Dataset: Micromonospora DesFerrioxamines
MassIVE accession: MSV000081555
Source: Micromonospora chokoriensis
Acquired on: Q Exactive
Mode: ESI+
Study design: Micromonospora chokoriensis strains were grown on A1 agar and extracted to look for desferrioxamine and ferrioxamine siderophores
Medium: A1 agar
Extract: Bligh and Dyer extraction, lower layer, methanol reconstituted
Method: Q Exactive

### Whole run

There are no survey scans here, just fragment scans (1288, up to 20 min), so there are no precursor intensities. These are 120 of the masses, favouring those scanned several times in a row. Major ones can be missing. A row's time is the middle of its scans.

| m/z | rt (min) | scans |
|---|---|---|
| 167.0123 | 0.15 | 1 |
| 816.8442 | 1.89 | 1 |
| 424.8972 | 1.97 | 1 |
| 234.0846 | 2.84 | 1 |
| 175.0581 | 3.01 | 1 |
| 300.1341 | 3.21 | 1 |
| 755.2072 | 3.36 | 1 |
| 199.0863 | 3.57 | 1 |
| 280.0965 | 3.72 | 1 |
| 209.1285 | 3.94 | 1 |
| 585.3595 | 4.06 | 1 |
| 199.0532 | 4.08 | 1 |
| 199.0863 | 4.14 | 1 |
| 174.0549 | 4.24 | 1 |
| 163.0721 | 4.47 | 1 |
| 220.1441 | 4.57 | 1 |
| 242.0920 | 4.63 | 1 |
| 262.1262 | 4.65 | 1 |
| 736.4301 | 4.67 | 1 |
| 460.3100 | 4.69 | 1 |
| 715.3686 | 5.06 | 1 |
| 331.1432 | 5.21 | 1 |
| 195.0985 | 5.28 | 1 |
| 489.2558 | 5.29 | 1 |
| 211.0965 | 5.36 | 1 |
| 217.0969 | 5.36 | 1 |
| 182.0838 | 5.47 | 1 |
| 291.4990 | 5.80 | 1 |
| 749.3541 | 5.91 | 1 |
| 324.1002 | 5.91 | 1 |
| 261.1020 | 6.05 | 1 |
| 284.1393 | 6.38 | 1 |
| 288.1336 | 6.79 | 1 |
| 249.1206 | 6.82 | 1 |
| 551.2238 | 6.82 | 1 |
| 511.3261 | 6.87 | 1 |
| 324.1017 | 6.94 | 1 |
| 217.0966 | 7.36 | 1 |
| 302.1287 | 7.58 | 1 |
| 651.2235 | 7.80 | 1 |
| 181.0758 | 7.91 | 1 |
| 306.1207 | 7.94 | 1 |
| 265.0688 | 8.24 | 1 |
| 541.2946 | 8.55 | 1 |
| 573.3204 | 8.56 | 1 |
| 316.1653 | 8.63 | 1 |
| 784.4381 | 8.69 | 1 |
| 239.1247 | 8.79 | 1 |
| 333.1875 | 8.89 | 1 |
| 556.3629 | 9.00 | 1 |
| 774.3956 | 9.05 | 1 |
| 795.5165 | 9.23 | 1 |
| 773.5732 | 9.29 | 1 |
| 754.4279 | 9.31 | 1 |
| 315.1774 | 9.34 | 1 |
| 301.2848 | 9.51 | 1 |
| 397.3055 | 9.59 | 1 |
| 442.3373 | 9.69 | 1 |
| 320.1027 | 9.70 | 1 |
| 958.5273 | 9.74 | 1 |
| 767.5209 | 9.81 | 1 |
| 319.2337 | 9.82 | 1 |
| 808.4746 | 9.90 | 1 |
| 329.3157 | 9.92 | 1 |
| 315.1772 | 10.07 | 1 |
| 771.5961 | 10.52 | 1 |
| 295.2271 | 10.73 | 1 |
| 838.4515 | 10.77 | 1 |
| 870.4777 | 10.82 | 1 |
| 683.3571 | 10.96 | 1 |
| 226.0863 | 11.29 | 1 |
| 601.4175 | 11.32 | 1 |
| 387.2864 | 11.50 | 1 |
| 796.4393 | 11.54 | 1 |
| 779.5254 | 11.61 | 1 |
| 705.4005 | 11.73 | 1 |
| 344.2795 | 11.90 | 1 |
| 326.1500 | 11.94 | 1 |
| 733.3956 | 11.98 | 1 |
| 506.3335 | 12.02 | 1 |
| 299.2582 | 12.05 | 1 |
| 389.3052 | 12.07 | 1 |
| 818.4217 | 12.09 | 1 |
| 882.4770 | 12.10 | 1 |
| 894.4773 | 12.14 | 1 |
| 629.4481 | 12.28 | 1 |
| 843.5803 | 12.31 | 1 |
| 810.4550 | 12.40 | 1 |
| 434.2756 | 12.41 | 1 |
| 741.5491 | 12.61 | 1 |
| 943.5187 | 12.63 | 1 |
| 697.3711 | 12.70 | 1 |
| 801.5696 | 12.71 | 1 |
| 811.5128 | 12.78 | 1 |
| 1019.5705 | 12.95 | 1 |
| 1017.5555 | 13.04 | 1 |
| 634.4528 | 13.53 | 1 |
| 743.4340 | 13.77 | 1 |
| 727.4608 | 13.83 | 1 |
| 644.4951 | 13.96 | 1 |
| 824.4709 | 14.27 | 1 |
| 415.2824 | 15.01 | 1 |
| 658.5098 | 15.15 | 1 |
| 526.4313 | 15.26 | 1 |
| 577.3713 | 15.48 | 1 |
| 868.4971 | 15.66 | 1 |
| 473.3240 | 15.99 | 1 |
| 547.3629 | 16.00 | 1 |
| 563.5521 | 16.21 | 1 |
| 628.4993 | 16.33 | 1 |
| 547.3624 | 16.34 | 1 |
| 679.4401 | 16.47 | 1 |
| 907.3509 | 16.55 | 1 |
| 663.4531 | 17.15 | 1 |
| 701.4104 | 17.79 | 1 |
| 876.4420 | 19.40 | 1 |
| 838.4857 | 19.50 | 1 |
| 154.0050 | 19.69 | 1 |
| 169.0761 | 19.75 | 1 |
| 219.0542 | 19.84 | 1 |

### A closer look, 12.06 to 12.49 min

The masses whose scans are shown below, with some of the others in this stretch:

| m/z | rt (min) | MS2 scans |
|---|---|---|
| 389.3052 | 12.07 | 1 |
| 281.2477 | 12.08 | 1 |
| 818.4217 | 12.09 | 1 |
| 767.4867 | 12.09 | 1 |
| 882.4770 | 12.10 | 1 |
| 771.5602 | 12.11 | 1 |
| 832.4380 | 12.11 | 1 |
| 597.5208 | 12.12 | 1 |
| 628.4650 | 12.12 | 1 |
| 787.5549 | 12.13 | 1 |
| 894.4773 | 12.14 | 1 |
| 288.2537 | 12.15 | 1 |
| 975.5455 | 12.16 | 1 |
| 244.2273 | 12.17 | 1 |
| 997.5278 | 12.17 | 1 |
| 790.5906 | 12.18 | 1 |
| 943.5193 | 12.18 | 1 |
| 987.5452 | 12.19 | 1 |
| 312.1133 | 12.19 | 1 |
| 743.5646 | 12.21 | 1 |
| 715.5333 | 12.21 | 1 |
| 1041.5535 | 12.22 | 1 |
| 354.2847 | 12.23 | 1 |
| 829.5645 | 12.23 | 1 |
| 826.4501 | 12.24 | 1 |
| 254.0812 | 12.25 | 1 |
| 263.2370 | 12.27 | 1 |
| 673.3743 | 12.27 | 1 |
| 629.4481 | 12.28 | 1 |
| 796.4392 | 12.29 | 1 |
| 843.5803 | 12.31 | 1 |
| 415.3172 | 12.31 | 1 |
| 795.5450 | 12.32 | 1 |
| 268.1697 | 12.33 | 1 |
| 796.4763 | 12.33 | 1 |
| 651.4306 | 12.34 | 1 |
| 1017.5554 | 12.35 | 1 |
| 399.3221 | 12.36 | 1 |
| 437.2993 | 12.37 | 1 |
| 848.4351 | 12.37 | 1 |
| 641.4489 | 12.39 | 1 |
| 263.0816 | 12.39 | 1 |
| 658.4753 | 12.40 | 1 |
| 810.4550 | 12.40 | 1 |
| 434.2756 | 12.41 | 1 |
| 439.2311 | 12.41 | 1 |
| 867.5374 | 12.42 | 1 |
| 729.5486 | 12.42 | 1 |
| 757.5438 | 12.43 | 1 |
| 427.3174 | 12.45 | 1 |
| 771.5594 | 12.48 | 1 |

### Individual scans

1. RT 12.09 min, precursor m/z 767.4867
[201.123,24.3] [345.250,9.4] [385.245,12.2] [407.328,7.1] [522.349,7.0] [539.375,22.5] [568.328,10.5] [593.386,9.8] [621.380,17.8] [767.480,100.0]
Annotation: No confident match or formula.

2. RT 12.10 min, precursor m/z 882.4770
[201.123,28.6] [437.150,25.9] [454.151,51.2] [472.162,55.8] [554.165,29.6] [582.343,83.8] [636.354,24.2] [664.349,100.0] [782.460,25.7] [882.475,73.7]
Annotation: Unknown.

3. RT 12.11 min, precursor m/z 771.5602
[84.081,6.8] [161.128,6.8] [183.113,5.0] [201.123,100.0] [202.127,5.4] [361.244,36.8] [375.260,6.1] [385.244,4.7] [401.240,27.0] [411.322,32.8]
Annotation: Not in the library, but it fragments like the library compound (CCCCCCCCCCCCCC(=O)N(O)CCCCCNC(=O)CCC(=O)N(O)CCCCCNC(=O)CCC(=O)N(O)CCCCCN) offset by +42.0106 = +C2H2O. Formula C39H74N6O9, [M+H]+. The formula is firmer than the structure.
Peaks: 183.113: C9H15N2O2+; 201.123: C9H17N2O3+; 361.244: C16H33N4O5+; 401.240: C18H33N4O6+

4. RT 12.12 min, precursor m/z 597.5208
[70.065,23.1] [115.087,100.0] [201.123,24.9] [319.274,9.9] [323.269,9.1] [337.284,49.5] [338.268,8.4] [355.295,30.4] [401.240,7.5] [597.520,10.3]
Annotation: Tentatively 5-amino-2-(7-octadecanoyloxydodecanoylamino)pentanoic acid, CCCCCCCCCCCCCCCCCC(=O)OC(CCCCC)CCCCCC(=O)NC(CCCN)C(=O)O or a related isomer (C35H68N2O5, [M+H]+). Likely class: Carboxylic acids and derivatives.
Peaks: 70.065: C4H8N+; 115.087: C5H11N2O+; 201.123: C9H17N2O3+; 319.274: C20H35N2O+; 323.269: C19H35N2O2+; 337.284: C20H37N2O2+; 338.268: C20H36NO3+; 355.295: C20H39N2O3+; 597.520: C35H69N2O5+ (precursor)

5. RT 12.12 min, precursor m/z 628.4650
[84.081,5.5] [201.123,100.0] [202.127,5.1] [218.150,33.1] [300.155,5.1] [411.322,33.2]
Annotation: Fragments with one fitting formula: 84.081 C5H10N+.

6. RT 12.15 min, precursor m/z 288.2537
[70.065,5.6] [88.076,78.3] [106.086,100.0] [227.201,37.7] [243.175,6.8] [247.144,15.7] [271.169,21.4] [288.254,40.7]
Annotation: [M+H]+ of Lauryl diethanolamide (C16H33NO3); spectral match. CCCCCCCCCCCC(=O)N(CCO)CCO Chain, branch and double-bond positions are not determined. Belongs to Lipids and lipid-like molecules > Fatty Acyls.
Peaks: 70.065: C4H8N+; 88.076: C4H10NO+; 106.086: C4H12NO2+; 227.201: C14H27O2+ (C2H7NO lost); 288.254: C16H34NO3+ (precursor)

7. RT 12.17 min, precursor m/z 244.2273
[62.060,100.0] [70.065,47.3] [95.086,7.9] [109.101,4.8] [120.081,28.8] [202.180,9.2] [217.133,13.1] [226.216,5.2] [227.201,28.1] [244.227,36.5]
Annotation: Fragments are those of a N-acylethanolamine. Mass fits NAE 12:0, C14H29NO2, as [M+H]+.
Peaks: 62.060: C2H8NO+; 70.065: C4H8N+; 95.086: C7H11+; 109.101: C8H13+; 202.180: C11H24NO2+ (C3H6 lost); 226.216: C14H28NO+ (H2O lost); 227.201: C14H27O2+ (NH3 lost); 244.227: C14H30NO2+ (precursor)

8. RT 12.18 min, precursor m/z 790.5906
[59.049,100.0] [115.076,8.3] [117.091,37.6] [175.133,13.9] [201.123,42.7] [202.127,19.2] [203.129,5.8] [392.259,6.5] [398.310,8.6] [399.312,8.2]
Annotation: Likely CC(O)COC(C)COC(C)COC(C)COC(C)COC(C)COC(C)COC(C)COC(C)COC(C)COC(C)COC(C)COC(C)CO (C39H80O14, [M+NH4]+). Likely class: Organooxygen compounds.
Chance of each structure for C39H80O14 [M+NH4]+: 0.72 CC(O)COC(C)COC(C)COC(C)COC(C)COC(C)COC(C)COC(C)COC(C)COC(C)COC(C)COC(C)COC(C)CO; 0.28 something else
Peaks: 59.049: C3H7O+; 115.076: C6H11O2+; 117.091: C6H13O2+; 175.133: C9H19O3+; 392.259: C26H34NO2+

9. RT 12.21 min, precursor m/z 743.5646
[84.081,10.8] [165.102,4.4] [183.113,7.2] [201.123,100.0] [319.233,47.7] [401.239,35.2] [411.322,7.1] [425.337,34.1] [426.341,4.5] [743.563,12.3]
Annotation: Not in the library, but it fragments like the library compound (CCCCCCCCCCCCCC(=O)N(O)CCCCCNC(=O)CCC(=O)N(O)CCCCCNC(=O)CCC(=O)N(O)CCCCCN) offset by +14.0157 = +CH2. That gives C38H74N6O8 ([M+H]+). Suggests one more CH2 (methylated form or homolog). The link is tentative.
Peaks: 165.102: C9H13N2O+; 183.113: C9H15N2O2+; 201.123: C9H17N2O3+; 401.239: C18H33N4O6+; 411.322: C23H43N2O4+; 425.337: C24H45N2O4+; 743.563: C38H75N6O8+ (precursor)

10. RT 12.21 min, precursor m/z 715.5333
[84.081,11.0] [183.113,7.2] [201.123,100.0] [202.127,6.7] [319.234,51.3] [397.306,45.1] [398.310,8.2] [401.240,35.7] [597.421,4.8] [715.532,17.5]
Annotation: Tentatively CCCCCCCCCCCCC(=O)N(O)CCCCCNC(=O)CCC(=O)N(O)CCCCCNC(=O)CCC(=O)N(O)CCCCCN or a related isomer (C36H70N6O8, [M+H]+). Likely class: Fatty Acyls.
Chance of each structure for C36H70N6O8 [M+H]+: 0.31 CCCCCCCCCCCCC(=O)N(O)CCCCCNC(=O)CCC(=O)N(O)CCCCCNC(=O)CCC(=O)N(O)CCCCCN; 0.29 CC(C)CCCCCCCCCC(=O)N(O)CCCCCNC(=O)CCC(=O)N(O)CCCCCNC(=O)CCC(=O)N(O)CCCCCN; 0.40 something else
Peaks: 84.081: C5H10N+; 183.113: C9H15N2O2+; 201.123: C9H17N2O3+; 319.234: C14H31N4O4+; 397.306: C22H41N2O4+; 401.240: C18H33N4O6+; 597.421: C31H57N4O7+; 715.532: C36H71N6O8+ (precursor)

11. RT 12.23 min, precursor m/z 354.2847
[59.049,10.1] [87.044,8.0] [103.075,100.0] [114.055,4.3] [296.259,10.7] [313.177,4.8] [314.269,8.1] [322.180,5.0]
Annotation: Tentative composition C17H40NO6+. This spectrum alone may not be enough to confirm it.
Chance of each structure for C17H36O6 [M+NH4]+: 0.26 CCCCOCCOCCOCOCCOCCOCCCC; 0.03 CC(C)COCCOCCOCOCCOCCOCC(C)C; 0.71 something else
Peaks: 59.049: C3H7O+; 87.044: C4H7O2+; 103.075: C5H11O2+

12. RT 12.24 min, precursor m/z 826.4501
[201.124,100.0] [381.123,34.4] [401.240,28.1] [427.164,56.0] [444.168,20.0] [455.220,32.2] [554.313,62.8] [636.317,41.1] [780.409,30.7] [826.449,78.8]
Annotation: Mass differences fit C2H6O to 780.409.

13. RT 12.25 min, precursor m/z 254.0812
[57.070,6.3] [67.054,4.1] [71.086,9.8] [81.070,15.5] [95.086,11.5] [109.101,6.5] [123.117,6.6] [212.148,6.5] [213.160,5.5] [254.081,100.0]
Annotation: Fragments with one fitting formula: 71.086 C5H11+, 67.054 C5H7+, 57.070 C4H9+.

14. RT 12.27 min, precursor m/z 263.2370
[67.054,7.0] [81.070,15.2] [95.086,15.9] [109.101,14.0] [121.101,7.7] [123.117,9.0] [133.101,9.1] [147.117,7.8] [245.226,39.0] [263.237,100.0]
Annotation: The ion is C18H31O+. Likely class: Fatty Acyls.
Peaks: 67.054: C5H7+; 81.070: C6H9+; 95.086: C7H11+; 109.101: C8H13+; 121.101: C9H13+; 123.117: C9H15+; 133.101: C10H13+; 147.117: C11H15+; 245.226: C18H29+ (H2O lost); 263.237: C18H31O+ (precursor)

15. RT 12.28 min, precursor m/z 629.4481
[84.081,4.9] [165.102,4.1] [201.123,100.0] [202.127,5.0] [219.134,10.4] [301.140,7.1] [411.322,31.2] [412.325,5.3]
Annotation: Likely formula C32H60N4O8 ([M+H]+, ion C32H61N4O8+). Likely class: Fatty Acyls.
Chance of each structure for C32H60N4O8 [M+H]+: 0.14 CC(C)CCCCCCCCCCC(=O)N(O)CCCCCNC(=O)CCC(=O)N(O)CCCCCNC(=O)CCC(=O)O; 0.05 CCCCCCCCCCCCCC(=O)N(O)CCCCCNC(=O)CCC(=O)N(O)CCCCCNC(=O)CCC(=O)O (in silico); 0.81 something else
Peaks: 84.081: C5H10N+; 165.102: C9H13N2O+; 201.123: C9H17N2O3+; 219.134: C9H19N2O4+; 301.140: C13H21N2O6+; 411.322: C23H43N2O4+

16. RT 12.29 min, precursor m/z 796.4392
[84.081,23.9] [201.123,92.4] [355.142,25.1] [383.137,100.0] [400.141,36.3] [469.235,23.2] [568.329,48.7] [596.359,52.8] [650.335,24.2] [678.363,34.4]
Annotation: Fragments with one fitting formula: 84.081 C5H10N+. Possible markers: 84.081 (lysine or pipecolate immonium).

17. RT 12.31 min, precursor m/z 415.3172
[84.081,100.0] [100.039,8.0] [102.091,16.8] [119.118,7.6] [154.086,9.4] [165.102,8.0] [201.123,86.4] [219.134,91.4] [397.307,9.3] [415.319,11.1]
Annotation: Tentative composition C22H43N2O5+.
Peaks: 84.081: C5H10N+; 100.039: C4H6NO2+; 102.091: C5H12NO+; 119.118: C5H15N2O+; 154.086: C8H12NO2+; 165.102: C9H13N2O+; 201.123: C9H17N2O3+; 219.134: C9H19N2O4+; 397.307: C22H41N2O4+ (H2O lost); 415.319: C22H43N2O5+ (precursor)

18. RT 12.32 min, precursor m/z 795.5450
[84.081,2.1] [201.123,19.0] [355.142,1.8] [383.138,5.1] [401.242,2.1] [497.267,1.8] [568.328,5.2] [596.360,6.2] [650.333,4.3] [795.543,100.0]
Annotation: Fragments with one fitting formula: 84.081 C5H10N+.

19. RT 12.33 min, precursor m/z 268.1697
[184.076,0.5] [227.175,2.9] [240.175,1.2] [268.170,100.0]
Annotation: The ion is C18H22NO+.

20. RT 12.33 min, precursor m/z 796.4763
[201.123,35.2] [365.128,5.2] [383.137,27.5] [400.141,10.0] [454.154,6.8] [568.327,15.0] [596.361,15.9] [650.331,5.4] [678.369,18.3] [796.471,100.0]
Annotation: Unknown.

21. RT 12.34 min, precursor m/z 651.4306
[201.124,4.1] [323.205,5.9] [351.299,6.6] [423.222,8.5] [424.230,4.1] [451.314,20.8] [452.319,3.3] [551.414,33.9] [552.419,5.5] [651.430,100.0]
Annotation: Appears at about the same time as scan 15, and together they fit one molecule, C32H60N4O8, as [M+H]+ there and [M+Na]+ here. The ion is then C32H60N4NaO8+.
Chance of each structure for C32H60N4O8 [M+Na]+: 0.22 CC(C)CCCCCCCCCCC(=O)N(O)CCCCCNC(=O)CCC(=O)N(O)CCCCCNC(=O)CCC(=O)O; 0.05 CCCCCCCCCCCCCC(=O)N(O)CCCCCNC(=O)CCC(=O)N(O)CCCCCNC(=O)CCC(=O)O (in silico); 0.73 something else
Peaks: 201.124: C9H17N2O3+; 351.299: C19H40N2NaO2+; 423.222: C18H32N4NaO6+; 424.230: C20H35NNaO7+; 651.430: C32H60N4NaO8+ (precursor)

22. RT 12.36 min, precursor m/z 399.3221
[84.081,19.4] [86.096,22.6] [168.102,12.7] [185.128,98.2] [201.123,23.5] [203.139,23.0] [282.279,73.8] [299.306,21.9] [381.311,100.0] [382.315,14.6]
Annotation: Likely formula C22H42N2O4 ([M+H]+, ion C22H43N2O4+). Likely class: Fatty Acyls.
Peaks: 84.081: C5H10N+; 86.096: C5H12N+; 168.102: C9H14NO2+; 185.128: C9H17N2O2+; 201.123: C9H17N2O3+; 203.139: C9H19N2O3+; 282.279: C18H36NO+; 299.306: C18H39N2O+; 381.311: C22H41N2O3+ (H2O lost)

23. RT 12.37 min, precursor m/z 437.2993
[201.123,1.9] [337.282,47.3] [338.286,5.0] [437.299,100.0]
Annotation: Tentative composition C22H42N2NaO5+. This ion alone may not settle the call.
Peaks: 201.123: C9H17N2O3+; 337.282: C18H38N2NaO2+; 437.299: C22H42N2NaO5+ (precursor)

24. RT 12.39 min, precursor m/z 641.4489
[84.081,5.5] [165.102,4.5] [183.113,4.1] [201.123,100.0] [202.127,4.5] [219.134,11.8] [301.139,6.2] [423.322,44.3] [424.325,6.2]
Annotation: Tentative composition C33H61N4O8+.
Chance of each structure for C33H60N4O8 [M+H]+: 0.12 CC(C)CCCCCCCCCC=CC(=O)N(O)CCCCCNC(=O)CCC(=O)N(O)CCCCCNC(=O)CCC(=O)O (in silico); 0.88 something else
Peaks: 84.081: C5H10N+; 165.102: C9H13N2O+; 183.113: C9H15N2O2+; 201.123: C9H17N2O3+; 219.134: C9H19N2O4+; 301.139: C13H21N2O6+; 423.322: C24H43N2O4+

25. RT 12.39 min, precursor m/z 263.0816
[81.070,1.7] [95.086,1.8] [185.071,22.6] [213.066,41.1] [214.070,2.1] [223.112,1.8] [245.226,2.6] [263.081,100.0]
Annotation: Tentative composition C16H11N2O2+.
Peaks: 213.066: C12H9N2O2+ (C4H2 lost); 263.081: C16H11N2O2+ (precursor)

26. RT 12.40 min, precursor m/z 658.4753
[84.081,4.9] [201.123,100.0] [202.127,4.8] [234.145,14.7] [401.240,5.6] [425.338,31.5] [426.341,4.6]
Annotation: Tentatively Tenacibactin M, CC(C)CCCCCCCCCCCC(=O)N(O)CCCCCNC(=O)CCC(=O)N(O)CCCCCNC(=O)CCC(=O)NO or a related isomer (C33H63N5O8, [M+H]+). Likely class: Fatty Acyls.
Chance of each structure for C33H63N5O8 [M+H]+: 0.35 Tenacibactin M, CC(C)CCCCCCCCCCCC(=O)N(O)CCCCCNC(=O)CCC(=O)N(O)CCCCCNC(=O)CCC(=O)NO; 0.65 something else
Peaks: 84.081: C5H10N+; 201.123: C9H17N2O3+; 234.145: C9H20N3O4+; 401.240: C18H33N4O6+; 425.338: C24H45N2O4+

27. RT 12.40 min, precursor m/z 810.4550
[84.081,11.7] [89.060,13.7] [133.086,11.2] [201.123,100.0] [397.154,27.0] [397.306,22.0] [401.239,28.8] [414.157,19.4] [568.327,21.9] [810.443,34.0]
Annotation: Fragments with one fitting formula: 133.086 C6H13O3+, 89.060 C4H9O2+, 84.081 C5H10N+.

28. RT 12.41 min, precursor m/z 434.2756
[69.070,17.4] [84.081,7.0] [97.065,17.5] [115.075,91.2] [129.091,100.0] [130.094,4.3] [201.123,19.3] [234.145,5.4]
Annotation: Fragments with one fitting formula: 129.091 C7H13O2+, 115.075 C6H11O2+, 97.065 C6H9O+, 84.081 C5H10N+, 69.070 C5H9+.

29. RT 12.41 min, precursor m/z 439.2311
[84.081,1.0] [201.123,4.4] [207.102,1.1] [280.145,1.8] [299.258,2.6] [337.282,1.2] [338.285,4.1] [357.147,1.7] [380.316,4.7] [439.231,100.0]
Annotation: Fragments with one fitting formula: 84.081 C5H10N+. Possible markers: 84.081 (lysine or pipecolate immonium).

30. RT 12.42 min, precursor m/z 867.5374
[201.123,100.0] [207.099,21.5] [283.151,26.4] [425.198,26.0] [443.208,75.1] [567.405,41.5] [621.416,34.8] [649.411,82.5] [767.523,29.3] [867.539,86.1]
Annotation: No annotation.

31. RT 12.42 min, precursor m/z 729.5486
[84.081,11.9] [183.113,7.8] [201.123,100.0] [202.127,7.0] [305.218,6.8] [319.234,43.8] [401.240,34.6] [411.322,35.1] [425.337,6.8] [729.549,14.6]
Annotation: Level 3: C37H72N6O8 | [M+H]+ | CCCCCCCCCCCCCC(=O)N(O)CCCCCNC(=O)CCC(=O)N(O)CCCCCNC(=O)CCC(=O)N(O)CCCCCN or isomer Chain, branch and double-bond positions are not determined.
Peaks: 183.113: C9H15N2O2+; 201.123: C9H17N2O3+; 401.240: C18H33N4O6+; 411.322: C23H43N2O4+; 729.549: C37H73N6O8+ (precursor)

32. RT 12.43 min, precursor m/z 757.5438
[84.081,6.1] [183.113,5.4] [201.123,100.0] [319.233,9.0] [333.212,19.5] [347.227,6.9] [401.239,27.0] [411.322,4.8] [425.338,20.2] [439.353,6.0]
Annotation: Fragments with one fitting formula: 84.081 C5H10N+.

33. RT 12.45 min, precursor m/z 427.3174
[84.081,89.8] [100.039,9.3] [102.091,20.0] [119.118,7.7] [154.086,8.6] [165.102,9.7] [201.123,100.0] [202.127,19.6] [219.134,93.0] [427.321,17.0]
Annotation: Tentative composition C23H43N2O5+.
Peaks: 84.081: C5H10N+; 100.039: C4H6NO2+; 102.091: C5H12NO+; 119.118: C5H15N2O+; 154.086: C8H12NO2+; 165.102: C9H13N2O+; 201.123: C9H17N2O3+; 219.134: C9H19N2O4+; 427.321: C23H43N2O5+ (precursor)

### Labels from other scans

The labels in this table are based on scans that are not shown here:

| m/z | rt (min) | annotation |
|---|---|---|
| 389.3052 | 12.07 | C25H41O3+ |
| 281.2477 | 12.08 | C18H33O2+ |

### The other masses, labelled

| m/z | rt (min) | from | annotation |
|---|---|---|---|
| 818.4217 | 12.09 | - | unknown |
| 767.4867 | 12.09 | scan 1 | unknown |
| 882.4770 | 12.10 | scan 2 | unknown |
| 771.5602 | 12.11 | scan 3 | probably C39H74N6O9 [M+H]+ |
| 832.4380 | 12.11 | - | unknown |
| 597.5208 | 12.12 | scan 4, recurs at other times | tentatively 5-amino-2-(7-octadecanoyloxydodecanoylamino)pentanoic acid or an isomer, C35H68N2O5 [M+H]+ (perhaps background, or a peak's tail) |
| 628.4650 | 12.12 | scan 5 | unknown |
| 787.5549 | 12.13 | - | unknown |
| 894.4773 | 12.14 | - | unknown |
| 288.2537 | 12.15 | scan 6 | putatively Lauryl diethanolamide or an isomer, C16H33NO3 [M+H]+, usually a lab contaminant |
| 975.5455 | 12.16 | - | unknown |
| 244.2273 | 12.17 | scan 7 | NAE 12:0, C14H29NO2 [M+H]+ |
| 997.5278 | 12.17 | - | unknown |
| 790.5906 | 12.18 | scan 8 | likely CC(O)COC(C)COC(C)COC(C)COC(C)COC(C)COC(C)COC(C)COC(C)COC(C)COC(C)COC(C)COC(C)CO, C39H80O14 [M+NH4]+, usually a lab contaminant |
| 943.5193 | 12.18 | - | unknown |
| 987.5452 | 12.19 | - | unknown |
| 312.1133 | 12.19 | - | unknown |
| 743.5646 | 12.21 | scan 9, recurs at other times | probably C38H74N6O8 [M+H]+ (perhaps background, or a peak's tail) |
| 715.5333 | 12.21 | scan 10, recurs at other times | tentatively CCCCCCCCCCCCC(=O)N(O)CCCCCNC(=O)CCC(=O)N(O)CCCCCNC(=O)CCC(=O)N(O)CCCCCN or an isomer, C36H70N6O8 [M+H]+ (perhaps background, or a peak's tail) |
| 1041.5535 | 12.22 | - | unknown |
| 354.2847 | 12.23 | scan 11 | tentatively C17H40NO6+ |
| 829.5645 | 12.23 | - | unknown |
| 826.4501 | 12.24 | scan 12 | unknown |
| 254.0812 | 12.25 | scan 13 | unknown |
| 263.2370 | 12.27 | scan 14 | C18H31O+ |
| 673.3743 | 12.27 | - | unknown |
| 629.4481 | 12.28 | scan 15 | probably C32H60N4O8 [M+H]+ |
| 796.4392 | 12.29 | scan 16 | unknown |
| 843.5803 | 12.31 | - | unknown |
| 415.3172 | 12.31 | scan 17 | tentatively C22H43N2O5+ |
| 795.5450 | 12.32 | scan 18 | unknown |
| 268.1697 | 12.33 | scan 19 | probably C18H22NO+ |
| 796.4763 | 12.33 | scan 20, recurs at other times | unknown (perhaps background, or a peak's tail) |
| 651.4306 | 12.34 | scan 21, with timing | probably [M+Na]+ of the molecule that gives 629.4481 (C32H60N4O8) |
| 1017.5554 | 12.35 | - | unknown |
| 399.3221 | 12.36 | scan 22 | probably C22H42N2O4 [M+H]+ |
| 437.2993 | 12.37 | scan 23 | tentatively C22H42N2NaO5+ |
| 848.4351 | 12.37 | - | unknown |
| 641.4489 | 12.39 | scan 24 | tentatively C33H61N4O8+ |
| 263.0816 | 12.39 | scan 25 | tentatively C16H11N2O2+ |
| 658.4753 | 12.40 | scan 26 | tentatively Tenacibactin M or an isomer, C33H63N5O8 [M+H]+ |
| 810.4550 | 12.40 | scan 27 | unknown |
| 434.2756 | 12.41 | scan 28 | unknown |
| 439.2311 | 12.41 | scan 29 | unknown |
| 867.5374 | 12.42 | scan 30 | unknown |
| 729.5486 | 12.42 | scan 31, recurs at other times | tentatively CCCCCCCCCCCCCC(=O)N(O)CCCCCNC(=O)CCC(=O)N(O)CCCCCNC(=O)CCC(=O)N(O)CCCCCN or an isomer, C37H72N6O8 [M+H]+ (perhaps background, or a peak's tail) |
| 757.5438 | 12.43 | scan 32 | unknown |
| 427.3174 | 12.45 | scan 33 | tentatively C23H43N2O5+ |
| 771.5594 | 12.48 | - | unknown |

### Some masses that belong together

- At 12.28 min, 2 masses probably come from one molecule, C32H60N4O8: 629.4481 [M+H]+ and 651.4306 [M+Na]+.